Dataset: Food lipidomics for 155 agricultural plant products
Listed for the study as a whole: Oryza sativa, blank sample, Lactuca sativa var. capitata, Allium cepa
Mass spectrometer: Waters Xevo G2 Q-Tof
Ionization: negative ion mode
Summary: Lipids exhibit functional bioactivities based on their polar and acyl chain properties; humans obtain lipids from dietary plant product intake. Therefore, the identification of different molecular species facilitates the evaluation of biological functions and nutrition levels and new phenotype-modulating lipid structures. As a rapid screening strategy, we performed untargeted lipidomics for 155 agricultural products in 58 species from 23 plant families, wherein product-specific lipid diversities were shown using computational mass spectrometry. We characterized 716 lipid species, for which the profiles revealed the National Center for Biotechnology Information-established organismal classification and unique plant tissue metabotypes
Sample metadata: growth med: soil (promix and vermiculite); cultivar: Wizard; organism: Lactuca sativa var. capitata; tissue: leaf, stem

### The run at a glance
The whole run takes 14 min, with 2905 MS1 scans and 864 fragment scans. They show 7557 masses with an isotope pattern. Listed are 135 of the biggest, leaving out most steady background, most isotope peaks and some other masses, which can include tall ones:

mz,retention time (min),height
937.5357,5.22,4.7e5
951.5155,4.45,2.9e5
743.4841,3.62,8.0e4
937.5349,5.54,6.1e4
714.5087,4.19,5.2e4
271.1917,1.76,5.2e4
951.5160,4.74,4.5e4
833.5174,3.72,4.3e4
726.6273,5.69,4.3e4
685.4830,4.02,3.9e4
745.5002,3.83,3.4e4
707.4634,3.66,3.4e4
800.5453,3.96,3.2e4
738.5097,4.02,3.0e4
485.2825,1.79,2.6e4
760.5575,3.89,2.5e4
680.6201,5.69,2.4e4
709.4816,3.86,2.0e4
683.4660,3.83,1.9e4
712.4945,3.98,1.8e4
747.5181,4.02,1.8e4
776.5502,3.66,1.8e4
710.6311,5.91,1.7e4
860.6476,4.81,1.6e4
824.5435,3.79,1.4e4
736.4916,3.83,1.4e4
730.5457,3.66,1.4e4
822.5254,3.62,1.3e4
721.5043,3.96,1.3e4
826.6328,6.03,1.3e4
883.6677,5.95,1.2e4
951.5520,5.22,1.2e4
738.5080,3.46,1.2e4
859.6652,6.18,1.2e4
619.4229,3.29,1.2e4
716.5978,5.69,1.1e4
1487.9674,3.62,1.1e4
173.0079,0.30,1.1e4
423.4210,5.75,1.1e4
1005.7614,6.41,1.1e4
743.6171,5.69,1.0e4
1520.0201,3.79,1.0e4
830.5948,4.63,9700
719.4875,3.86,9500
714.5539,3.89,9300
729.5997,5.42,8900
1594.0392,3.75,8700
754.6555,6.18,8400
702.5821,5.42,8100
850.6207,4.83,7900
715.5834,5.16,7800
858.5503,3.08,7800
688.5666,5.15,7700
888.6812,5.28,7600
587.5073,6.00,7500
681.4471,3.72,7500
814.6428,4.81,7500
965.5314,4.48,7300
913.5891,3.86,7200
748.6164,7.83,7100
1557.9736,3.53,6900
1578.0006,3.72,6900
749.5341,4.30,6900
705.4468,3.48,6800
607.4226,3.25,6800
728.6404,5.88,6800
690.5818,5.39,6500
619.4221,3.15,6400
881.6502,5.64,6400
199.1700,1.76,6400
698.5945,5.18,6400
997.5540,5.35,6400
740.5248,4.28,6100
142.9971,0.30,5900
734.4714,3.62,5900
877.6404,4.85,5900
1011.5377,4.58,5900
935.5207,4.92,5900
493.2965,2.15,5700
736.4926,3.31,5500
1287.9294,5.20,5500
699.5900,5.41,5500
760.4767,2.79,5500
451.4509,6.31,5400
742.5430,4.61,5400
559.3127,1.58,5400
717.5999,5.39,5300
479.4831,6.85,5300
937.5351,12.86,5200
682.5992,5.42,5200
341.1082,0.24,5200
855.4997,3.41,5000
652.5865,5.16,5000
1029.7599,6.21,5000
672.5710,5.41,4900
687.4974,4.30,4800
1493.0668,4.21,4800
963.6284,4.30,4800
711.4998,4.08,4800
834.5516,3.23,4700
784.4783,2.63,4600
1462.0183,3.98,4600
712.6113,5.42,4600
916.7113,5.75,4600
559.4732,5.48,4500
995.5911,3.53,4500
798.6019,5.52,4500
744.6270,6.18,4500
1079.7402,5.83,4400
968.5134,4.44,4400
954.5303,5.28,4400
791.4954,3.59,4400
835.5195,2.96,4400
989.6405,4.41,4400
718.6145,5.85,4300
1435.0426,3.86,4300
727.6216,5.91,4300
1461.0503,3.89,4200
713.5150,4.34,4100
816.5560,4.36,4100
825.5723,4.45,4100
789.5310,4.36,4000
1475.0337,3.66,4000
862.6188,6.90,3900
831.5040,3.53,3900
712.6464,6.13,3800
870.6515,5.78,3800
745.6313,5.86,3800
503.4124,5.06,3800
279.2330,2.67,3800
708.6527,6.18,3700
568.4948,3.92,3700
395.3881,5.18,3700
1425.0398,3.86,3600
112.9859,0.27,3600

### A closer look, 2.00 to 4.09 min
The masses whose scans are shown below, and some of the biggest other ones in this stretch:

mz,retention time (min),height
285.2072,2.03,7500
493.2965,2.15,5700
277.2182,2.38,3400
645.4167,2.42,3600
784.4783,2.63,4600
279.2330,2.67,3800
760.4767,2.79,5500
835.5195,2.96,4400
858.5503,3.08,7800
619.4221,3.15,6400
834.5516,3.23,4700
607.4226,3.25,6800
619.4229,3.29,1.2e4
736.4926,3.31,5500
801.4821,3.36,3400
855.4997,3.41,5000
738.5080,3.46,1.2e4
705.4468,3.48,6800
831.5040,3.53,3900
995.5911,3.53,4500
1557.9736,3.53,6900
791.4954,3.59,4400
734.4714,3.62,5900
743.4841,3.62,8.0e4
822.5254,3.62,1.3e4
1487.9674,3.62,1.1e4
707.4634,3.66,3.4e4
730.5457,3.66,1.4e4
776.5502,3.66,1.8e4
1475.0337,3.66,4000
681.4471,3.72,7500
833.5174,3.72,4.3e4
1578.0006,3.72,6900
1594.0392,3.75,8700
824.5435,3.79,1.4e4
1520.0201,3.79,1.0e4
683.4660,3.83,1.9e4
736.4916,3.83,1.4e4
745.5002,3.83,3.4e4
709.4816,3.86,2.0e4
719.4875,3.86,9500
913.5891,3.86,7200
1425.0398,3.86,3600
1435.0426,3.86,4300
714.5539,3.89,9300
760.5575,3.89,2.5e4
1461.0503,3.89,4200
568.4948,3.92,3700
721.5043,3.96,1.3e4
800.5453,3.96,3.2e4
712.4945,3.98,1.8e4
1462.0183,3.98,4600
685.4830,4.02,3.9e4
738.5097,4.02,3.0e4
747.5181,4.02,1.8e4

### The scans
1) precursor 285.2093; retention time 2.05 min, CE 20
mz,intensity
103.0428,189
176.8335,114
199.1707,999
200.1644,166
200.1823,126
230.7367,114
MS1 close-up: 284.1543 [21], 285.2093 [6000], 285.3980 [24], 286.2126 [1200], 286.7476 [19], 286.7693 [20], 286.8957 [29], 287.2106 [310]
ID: Likely formula C16H30O4 ([M-H]-, ion C16H29O4-).
Candidates for C16H30O4 [M-H]-, with the chance of each:
  2-dodecanoyloxybutanoic acid, CCCCCCCCCCCC(=O)OC(CC)C(=O)O, p=0.11
  4-dodecanoyloxybutanoic acid, CCCCCCCCCCCC(=O)OCCCC(=O)O, p=0.07
  something else, p=0.82
Peak formulas, by exact mass:
  199.1707 = C12H23O2-

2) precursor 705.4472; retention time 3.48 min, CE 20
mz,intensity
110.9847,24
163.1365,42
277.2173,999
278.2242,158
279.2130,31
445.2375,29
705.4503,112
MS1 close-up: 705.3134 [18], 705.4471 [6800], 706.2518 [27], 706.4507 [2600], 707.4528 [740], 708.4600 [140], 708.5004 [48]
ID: [M-H]- of C40H67O8P; probably CCC=CCC=CCC=CCCCCCCCC(=O)OCC(COP(=O)(O)OC)OC(=O)CCCCCCCC=CCC=CCC=CCC or a near isomer.
Peak formulas, by exact mass:
  705.4503 = C40H66O8P- precursor
  277.2173 = C18H29O2-

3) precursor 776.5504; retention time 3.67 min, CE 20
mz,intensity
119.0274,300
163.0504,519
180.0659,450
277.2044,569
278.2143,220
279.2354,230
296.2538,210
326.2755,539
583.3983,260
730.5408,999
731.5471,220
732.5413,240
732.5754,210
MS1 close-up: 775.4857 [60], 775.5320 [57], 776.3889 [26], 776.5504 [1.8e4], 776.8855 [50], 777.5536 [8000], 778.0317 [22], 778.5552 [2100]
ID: Tentative composition C41H78NO12-. This scan alone may not settle the call.
Peak formulas, by exact mass:
  730.5408 = C40H76NO10-
  279.2354 = C18H31O2-
  278.2143 = C17H28NO2-
  180.0659 = C9H10NO3-

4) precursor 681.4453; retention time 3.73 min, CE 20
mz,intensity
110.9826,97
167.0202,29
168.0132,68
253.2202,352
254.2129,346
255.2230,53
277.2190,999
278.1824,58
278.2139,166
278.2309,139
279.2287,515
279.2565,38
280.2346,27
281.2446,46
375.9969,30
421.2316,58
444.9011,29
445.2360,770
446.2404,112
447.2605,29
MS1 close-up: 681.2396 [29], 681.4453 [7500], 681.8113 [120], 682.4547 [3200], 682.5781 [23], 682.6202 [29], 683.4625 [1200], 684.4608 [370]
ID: Likely formula C38H67O8P ([M-H]-, ion C38H66O8P-). Class: Glycerophospholipids. This scan alone may not settle the call.
Candidates for C38H67O8P [M-H]-, with the chance of each:
  CCC=CCC=CCC=CCCCCCCCC(=O)OC(COC(=O)CCCCCCCC=CCCCCCC)COP(=O)(O)OC, p=0.13
  CCC=CCC=CCC=CCCCCCCCC(=O)OC(COC(=O)CCCCCCCC=CCCCCC)COP(=O)(O)OCC, p=0.04
  something else, p=0.83
Peak formulas, by exact mass:
  445.2360 = C22H38O7P-
  421.2316 = C20H38O7P-
  277.2190 = C18H29O2-

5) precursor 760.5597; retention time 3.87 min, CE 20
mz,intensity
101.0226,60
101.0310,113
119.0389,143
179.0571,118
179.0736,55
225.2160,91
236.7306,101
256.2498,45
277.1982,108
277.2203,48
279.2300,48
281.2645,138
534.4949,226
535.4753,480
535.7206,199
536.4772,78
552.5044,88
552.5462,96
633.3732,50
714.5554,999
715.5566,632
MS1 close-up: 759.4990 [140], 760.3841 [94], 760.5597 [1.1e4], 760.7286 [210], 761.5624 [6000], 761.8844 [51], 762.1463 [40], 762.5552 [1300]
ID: Level 3: C40H77NO9 | [M+HCOO]- | HexCer 34:1;O3 or isomer. Sum composition; the individual chains are not resolved.
Peak formulas, by exact mass:
  714.5554 = C40H76NO9-
  552.5044 = C34H66NO4-
  535.4753 = C34H63O4-
  179.0571 = C6H11O6-

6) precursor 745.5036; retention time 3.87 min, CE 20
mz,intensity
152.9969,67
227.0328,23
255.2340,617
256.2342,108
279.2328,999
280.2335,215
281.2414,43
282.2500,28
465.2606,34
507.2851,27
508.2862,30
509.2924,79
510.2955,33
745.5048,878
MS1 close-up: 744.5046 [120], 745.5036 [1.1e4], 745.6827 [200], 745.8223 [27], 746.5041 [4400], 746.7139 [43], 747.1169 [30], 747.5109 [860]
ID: Fragments are those of a phosphatidylglycerol (or its isomer BMP). Mass fits PG 16:0_18:2, C40H75O10P, as [M-H]-. Double-bond positions are not determined.
Peak formulas, by exact mass:
  745.5048 = C40H74O10P- precursor
  509.2924 = C24H46O9P-
  279.2328 = C18H31O2-
  255.2340 = C16H31O2-
  152.9969 = C3H6O5P-

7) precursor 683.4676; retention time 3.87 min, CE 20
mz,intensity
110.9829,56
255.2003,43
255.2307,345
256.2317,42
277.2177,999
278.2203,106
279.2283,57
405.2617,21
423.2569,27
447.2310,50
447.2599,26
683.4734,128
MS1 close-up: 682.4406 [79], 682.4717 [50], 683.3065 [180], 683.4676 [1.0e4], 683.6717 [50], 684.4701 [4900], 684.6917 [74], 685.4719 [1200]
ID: Lipid *OCC(COP(=O)(O)OC)O* with * = 2 chains, 34:3 in total (C38H69O8P, [M-H]-), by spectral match.
Peak formulas, by exact mass:
  683.4734 = C38H68O8P- precursor
  277.2177 = C18H29O2-
  255.2307 = C16H31O2-

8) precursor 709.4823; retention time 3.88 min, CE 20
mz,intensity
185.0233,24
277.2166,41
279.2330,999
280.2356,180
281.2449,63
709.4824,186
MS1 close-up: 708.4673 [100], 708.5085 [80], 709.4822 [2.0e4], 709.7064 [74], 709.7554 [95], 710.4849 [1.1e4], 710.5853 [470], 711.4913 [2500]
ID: Lipid *OCC(COP(=O)(O)OC)O* with * = 2 chains, 36:4 in total (C40H71O8P, [M-H]-), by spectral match.
Peak formulas, by exact mass:
  709.4824 = C40H70O8P- precursor
  279.2330 = C18H31O2-
  277.2166 = C18H29O2-

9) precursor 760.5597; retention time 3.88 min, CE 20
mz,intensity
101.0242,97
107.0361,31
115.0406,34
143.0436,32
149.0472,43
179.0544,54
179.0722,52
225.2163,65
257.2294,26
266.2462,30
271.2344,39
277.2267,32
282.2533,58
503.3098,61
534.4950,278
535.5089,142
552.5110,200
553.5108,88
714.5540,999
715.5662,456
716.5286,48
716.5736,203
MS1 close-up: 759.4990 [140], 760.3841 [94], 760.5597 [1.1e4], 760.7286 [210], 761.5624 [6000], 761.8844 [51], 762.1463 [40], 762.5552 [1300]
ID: Composition C41H78NO11-; not identified further. Class: Sphingolipids.
Peak formulas, by exact mass:
  716.5736 = C40H78NO9-
  716.5286 = C39H74NO10-
  714.5540 = C40H76NO9-
  552.5110 = C38H66NO-
  535.5089 = C35H67O3-
  179.0722 = C10H11O3-
  179.0544 = C6H11O6-
  101.0242 = C4H5O3-

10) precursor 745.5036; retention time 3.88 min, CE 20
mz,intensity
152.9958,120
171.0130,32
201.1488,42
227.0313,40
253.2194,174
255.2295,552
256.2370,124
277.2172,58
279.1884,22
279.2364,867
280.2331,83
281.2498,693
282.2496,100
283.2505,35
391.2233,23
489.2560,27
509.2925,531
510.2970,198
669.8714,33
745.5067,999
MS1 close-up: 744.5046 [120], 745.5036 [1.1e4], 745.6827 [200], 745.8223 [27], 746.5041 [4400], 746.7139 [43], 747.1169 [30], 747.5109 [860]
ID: [M-H]- of PG 16:0_18:2, C40H75O10P (rule-based lipid annotation). Chain lengths come from the fragments; sn-positions and double-bond positions are open.
Peak formulas, by exact mass:
  745.5067 = C40H74O10P- precursor
  509.2925 = C24H46O9P-
  281.2498 = C18H33O2-
  277.2172 = C18H29O2-
  253.2194 = C16H29O2-
  227.0313 = C6H12O7P-
  201.1488 = C11H21O3-
  152.9958 = C3H6O5P-

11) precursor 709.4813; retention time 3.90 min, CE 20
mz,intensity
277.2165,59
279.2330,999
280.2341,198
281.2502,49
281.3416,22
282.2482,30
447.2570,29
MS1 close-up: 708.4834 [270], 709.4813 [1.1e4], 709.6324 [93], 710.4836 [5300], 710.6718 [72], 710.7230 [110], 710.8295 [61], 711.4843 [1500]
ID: Lipid *OCC(COP(=O)(O)OC)O* with * = 2 chains, 36:4 in total (C40H71O8P, [M-H]-), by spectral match.
Peak formulas, by exact mass:
  281.2502 = C18H33O2-
  279.2330 = C18H31O2-
  277.2165 = C18H29O2-

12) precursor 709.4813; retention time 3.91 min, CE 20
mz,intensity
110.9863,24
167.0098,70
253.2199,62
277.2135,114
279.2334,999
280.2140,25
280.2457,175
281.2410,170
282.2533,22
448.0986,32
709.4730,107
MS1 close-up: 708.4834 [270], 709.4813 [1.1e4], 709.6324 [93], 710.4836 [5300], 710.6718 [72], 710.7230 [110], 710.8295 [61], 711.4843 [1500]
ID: [M-H]- of C40H71O8P: CCCCCC=CCC=CCCCCCCCC(=O)OCC(COP(=O)(O)OC)OC(=O)CCCCCCCC=CCC=CCCCCC, or an isomer much like it.
Candidates for C40H71O8P [M-H]-, with the chance of each:
  CCCCCC=CCC=CCCCCCCCC(=O)OCC(COP(=O)(O)OC)OC(=O)CCCCCCCC=CCC=CCCCCC, p=0.15
  CCCCC=CCC=CCCCCCCCC(=O)OCC(COP(=O)(O)OCC)OC(=O)CCCCCCCC=CCC=CCCCCC, p=0.05
  something else, p=0.80
Peak formulas, by exact mass:
  709.4730 = C40H70O8P- precursor
  279.2334 = C18H31O2-
  167.0098 = C4H8O5P-

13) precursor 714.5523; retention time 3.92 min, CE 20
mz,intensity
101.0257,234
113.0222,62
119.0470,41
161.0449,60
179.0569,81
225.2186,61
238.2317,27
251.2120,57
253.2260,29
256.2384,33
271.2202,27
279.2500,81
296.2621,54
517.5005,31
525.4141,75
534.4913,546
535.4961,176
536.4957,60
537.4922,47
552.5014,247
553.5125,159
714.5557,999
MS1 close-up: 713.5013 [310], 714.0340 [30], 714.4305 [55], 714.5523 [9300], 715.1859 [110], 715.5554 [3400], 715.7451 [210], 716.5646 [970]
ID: Comes out with scan 5, and the two masses fit one molecule, C40H77NO9, as [M+HCOO]- there and [M-H]- here. That would make the ion C40H76NO9-.
Peak formulas, by exact mass:
  714.5557 = C40H76NO9- precursor
  552.5014 = C34H66NO4-
  537.4922 = C34H65O4-
  534.4913 = C34H64NO3-
  525.4141 = C31H57O6-
  517.5005 = C35H65O2-
  296.2621 = C18H34NO2-
  179.0569 = C6H11O6-
  161.0449 = C6H9O5-
  101.0257 = C4H5O3-

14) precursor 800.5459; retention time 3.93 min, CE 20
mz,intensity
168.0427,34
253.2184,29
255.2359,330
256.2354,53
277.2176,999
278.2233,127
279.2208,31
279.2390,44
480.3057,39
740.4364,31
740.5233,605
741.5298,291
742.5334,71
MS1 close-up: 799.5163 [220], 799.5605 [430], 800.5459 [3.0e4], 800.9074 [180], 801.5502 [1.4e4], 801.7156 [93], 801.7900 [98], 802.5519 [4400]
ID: The fragments point to phosphatidylcholine: PC 16:0_18:3, C42H78NO8P, [M+HCOO]-. Chain lengths come from the fragments; sn-positions and double-bond positions are open.
Peak formulas, by exact mass:
  740.5233 = C41H75NO8P-
  277.2176 = C18H29O2-

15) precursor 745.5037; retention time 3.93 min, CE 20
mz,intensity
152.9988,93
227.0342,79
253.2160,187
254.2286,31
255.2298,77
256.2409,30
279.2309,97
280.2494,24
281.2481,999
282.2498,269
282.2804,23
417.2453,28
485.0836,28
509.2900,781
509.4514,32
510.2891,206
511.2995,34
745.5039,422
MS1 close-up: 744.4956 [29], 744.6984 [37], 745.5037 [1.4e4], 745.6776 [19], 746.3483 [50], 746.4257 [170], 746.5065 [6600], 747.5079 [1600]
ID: Tentative composition C40H74O10P-.
Peak formulas, by exact mass:
  745.5039 = C40H74O10P- precursor
  509.2900 = C24H46O9P-
  281.2481 = C18H33O2-
  279.2309 = C18H31O2-
  253.2160 = C16H29O2-

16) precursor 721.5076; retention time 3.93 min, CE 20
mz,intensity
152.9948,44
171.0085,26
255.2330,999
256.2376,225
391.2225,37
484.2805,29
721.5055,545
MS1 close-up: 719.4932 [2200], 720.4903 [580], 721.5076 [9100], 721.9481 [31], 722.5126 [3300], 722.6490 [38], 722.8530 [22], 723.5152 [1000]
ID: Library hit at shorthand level: PG 16:0_16:0 | C38H75O10P | [M-H]-.
Peak formulas, by exact mass:
  721.5055 = C38H74O10P- precursor
  255.2330 = C16H31O2-
  152.9948 = C3H6O5P-

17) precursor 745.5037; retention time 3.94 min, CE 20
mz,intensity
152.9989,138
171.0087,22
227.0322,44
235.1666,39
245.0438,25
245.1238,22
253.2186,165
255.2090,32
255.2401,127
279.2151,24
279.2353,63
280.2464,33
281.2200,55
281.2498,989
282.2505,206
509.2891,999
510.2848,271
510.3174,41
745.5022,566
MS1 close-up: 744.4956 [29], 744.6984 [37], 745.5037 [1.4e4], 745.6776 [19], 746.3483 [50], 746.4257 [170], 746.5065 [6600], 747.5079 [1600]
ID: Tentative composition C40H74O10P-.
Peak formulas, by exact mass:
  745.5022 = C40H74O10P- precursor
  509.2891 = C24H46O9P-
  281.2498 = C18H33O2-
  279.2353 = C18H31O2-
  253.2186 = C16H29O2-
  227.0322 = C6H12O7P-

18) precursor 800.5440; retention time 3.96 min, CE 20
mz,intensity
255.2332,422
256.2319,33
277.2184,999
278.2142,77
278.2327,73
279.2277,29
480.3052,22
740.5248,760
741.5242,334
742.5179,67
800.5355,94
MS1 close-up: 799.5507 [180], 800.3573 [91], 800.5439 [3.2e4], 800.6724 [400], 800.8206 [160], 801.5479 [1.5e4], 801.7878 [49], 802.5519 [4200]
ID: PC 16:0_18:3, C42H78NO8P, [M+HCOO]-; phosphatidylcholine by its class-specific fragments. Chain lengths come from the fragments; sn-positions and double-bond positions are open.
Peak formulas, by exact mass:
  800.5355 = C43H79NO10P- precursor
  740.5248 = C41H75NO8P-
  278.2327 = C14H32NO4-
  278.2142 = C17H28NO2-
  277.2184 = C18H29O2-
  255.2332 = C16H31O2-

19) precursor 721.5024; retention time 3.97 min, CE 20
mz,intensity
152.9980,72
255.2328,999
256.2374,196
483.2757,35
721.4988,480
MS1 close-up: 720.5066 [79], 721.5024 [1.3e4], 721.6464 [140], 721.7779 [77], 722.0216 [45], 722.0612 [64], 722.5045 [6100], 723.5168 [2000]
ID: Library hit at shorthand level: PG 16:0_16:0 | C38H75O10P | [M-H]-.
Peak formulas, by exact mass:
  721.4988 = C38H74O10P- precursor
  483.2757 = C22H44O9P-
  255.2328 = C16H31O2-

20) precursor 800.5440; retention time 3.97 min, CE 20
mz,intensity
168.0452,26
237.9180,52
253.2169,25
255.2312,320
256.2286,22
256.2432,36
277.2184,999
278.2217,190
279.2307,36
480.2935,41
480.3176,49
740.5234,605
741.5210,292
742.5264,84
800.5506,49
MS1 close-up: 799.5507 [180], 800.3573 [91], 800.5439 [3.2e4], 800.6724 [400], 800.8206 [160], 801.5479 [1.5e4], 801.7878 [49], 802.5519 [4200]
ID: [M+HCOO]- of PC 16:0_18:3, C42H78NO8P (rule-based lipid annotation).
Peak formulas, by exact mass:
  800.5506 = C43H79NO10P- precursor
  740.5234 = C41H75NO8P-
  277.2184 = C18H29O2-
  255.2312 = C16H31O2-

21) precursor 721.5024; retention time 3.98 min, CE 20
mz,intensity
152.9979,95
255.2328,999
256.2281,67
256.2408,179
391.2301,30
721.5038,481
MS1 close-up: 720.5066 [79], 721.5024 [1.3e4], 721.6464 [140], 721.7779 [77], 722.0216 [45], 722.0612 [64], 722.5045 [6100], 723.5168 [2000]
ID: [M-H]- of PG 16:0_16:0, C38H75O10P; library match, given at the level the spectrum supports. Branching and the place of the chain on the backbone are not determined.
Peak formulas, by exact mass:
  721.5038 = C38H74O10P- precursor
  255.2328 = C16H31O2-

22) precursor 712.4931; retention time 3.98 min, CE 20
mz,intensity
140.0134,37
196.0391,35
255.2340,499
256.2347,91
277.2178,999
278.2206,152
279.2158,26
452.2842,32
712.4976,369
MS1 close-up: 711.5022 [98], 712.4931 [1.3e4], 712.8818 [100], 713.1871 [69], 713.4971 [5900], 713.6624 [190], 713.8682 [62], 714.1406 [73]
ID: PE 16:0_18:3, C39H72NO8P, [M-H]-; phosphatidylethanolamine by its class-specific fragments.
Peak formulas, by exact mass:
  712.4976 = C39H71NO8P- precursor
  277.2178 = C18H29O2-
  255.2340 = C16H31O2-

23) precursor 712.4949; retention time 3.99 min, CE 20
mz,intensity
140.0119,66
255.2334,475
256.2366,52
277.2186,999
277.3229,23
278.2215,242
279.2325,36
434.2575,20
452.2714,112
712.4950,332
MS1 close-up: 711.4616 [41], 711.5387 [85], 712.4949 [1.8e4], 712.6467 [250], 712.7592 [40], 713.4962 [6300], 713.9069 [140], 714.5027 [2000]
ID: Lipid: PE 16:0_18:3 (C39H72NO8P, [M-H]-).
Peak formulas, by exact mass:
  712.4950 = C39H71NO8P- precursor
  277.2186 = C18H29O2-
  255.2334 = C16H31O2-
  140.0119 = C2H7NO4P-

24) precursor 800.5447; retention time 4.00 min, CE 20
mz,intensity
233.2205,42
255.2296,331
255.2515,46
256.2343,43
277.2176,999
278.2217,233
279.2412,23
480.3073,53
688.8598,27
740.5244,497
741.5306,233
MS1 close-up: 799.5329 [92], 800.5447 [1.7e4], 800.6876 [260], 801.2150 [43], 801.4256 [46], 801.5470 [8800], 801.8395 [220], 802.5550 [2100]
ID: Lipid: PC 16:0_18:3 (C42H78NO8P, [M+HCOO]-). Chain lengths come from the fragments; sn-positions and double-bond positions are open.
Peak formulas, by exact mass:
  740.5244 = C41H75NO8P-
  480.3073 = C23H47NO7P-
  277.2176 = C18H29O2-

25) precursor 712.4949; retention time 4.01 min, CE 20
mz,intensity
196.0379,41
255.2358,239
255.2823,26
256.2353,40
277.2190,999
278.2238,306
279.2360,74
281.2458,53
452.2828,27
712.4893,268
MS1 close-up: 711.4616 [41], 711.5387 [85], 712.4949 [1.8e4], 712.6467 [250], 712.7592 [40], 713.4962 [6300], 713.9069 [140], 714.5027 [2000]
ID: [M-H]- of PE 16:0_18:3, C39H72NO8P (rule-based lipid annotation).
Peak formulas, by exact mass:
  712.4893 = C39H71NO8P- precursor
  281.2458 = C18H33O2-
  277.2190 = C18H29O2-
  196.0379 = C5H11NO5P-

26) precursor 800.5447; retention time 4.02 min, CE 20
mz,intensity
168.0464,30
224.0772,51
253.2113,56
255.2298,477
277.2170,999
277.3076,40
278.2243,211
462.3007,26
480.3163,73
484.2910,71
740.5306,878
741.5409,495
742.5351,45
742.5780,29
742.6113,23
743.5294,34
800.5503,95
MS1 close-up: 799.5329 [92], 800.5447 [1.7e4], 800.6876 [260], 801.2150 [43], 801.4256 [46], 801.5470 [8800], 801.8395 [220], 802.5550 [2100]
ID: [M+HCOO]- of PC 16:0_18:3, C42H78NO8P (rule-based lipid annotation).
Peak formulas, by exact mass:
  800.5503 = C43H79NO10P- precursor
  742.5351 = C41H77NO8P-
  741.5409 = C42H78O8P-
  277.2170 = C18H29O2-
  224.0772 = C7H14NO7-

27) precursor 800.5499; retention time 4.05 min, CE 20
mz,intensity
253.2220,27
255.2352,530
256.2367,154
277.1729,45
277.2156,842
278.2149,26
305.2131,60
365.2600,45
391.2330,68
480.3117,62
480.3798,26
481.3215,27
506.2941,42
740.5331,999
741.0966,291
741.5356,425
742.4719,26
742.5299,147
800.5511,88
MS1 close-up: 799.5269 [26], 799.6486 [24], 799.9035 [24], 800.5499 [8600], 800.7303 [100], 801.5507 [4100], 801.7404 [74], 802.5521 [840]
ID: Fragments are those of a phosphatidylcholine. Mass fits PC 16:0_18:3, C42H78NO8P, as [M+HCOO]-.
Peak formulas, by exact mass:
  800.5511 = C43H79NO10P- precursor
  480.3117 = C23H47NO7P-
  305.2131 = C19H29O3-
  277.2156 = C18H29O2-
  255.2352 = C16H31O2-

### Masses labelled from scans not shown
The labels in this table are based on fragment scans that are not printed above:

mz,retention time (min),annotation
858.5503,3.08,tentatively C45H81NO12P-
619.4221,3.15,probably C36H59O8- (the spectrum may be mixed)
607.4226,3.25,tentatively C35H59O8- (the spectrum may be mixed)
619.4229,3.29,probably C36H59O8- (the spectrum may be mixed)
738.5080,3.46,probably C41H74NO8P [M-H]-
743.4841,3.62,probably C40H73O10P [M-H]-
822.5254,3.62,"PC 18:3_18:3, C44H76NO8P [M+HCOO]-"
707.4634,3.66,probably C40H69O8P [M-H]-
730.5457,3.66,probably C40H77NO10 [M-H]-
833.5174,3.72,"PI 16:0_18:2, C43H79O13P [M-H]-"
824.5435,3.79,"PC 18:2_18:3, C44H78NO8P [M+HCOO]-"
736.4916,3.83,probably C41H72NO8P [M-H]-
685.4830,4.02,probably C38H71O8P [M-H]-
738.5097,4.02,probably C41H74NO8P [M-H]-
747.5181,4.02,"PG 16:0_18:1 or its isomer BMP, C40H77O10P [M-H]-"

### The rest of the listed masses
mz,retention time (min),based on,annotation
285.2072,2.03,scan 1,probably C16H30O4 [M-H]-
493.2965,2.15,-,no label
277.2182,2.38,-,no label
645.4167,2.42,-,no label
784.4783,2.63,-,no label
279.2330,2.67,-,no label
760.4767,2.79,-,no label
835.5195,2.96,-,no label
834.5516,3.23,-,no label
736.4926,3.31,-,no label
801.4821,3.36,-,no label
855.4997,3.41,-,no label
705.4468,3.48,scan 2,"likely CCC=CCC=CCC=CCCCCCCCC(=O)OCC(COP(=O)(O)OC)OC(=O)CCCCCCCC=CCC=CCC=CCC or an isomer, C40H67O8P [M-H]-"
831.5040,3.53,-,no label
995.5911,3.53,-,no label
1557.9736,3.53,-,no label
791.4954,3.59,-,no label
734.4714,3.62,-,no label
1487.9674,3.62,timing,probably [2M-H]- of the molecule that gives 743.4841 (C40H73O10P)
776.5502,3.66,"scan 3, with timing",probably [M+HCOO]- of the molecule that gives 730.5457 (C40H77NO10)
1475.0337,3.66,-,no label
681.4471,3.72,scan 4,probably C38H67O8P [M-H]-
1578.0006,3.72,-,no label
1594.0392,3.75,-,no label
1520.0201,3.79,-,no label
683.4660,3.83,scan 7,probably C38H69O8P [M-H]-
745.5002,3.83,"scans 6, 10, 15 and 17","PG 16:0_18:2 or its isomer BMP, C40H75O10P [M-H]-"
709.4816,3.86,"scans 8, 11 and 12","CCCCCC=CCC=CCCCCCCCC(=O)OCC(COP(=O)(O)OC)OC(=O)CCCCCCCC=CCC=CCCCCC or an isomer, C40H71O8P [M-H]-"
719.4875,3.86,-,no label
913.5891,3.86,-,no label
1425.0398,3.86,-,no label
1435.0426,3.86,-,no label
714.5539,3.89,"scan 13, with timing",probably [M-H]- of the molecule that gives 760.5575 (tentatively HexCer 34:1;O3 or an isomer)
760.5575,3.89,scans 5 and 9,"tentatively HexCer 34:1;O3 or an isomer, C40H77NO9 [M+HCOO]-"
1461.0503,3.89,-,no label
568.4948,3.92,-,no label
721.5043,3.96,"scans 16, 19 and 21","putatively PG 16:0_16:0 or its isomer BMP, C38H75O10P [M-H]-"
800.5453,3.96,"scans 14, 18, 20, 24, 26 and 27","PC 16:0_18:3, C42H78NO8P [M+HCOO]-"
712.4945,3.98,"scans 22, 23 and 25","PE 16:0_18:3, C39H72NO8P [M-H]-"
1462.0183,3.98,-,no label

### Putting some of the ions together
- At 3.62 min, 2 masses probably come from one molecule, C40H73O10P: 743.4841 [M-H]- and 1487.9674 [2M-H]-.
- At 3.66 min, 2 masses probably come from one molecule, C40H77NO10: 730.5457 [M-H]- and 776.5502 [M+HCOO]-.
- At 3.89 min, 2 masses probably come from one molecule, tentatively HexCer 34:1;O3 or an isomer (C40H77NO9): 760.5575 [M+HCOO]- and 714.5539 [M-H]-.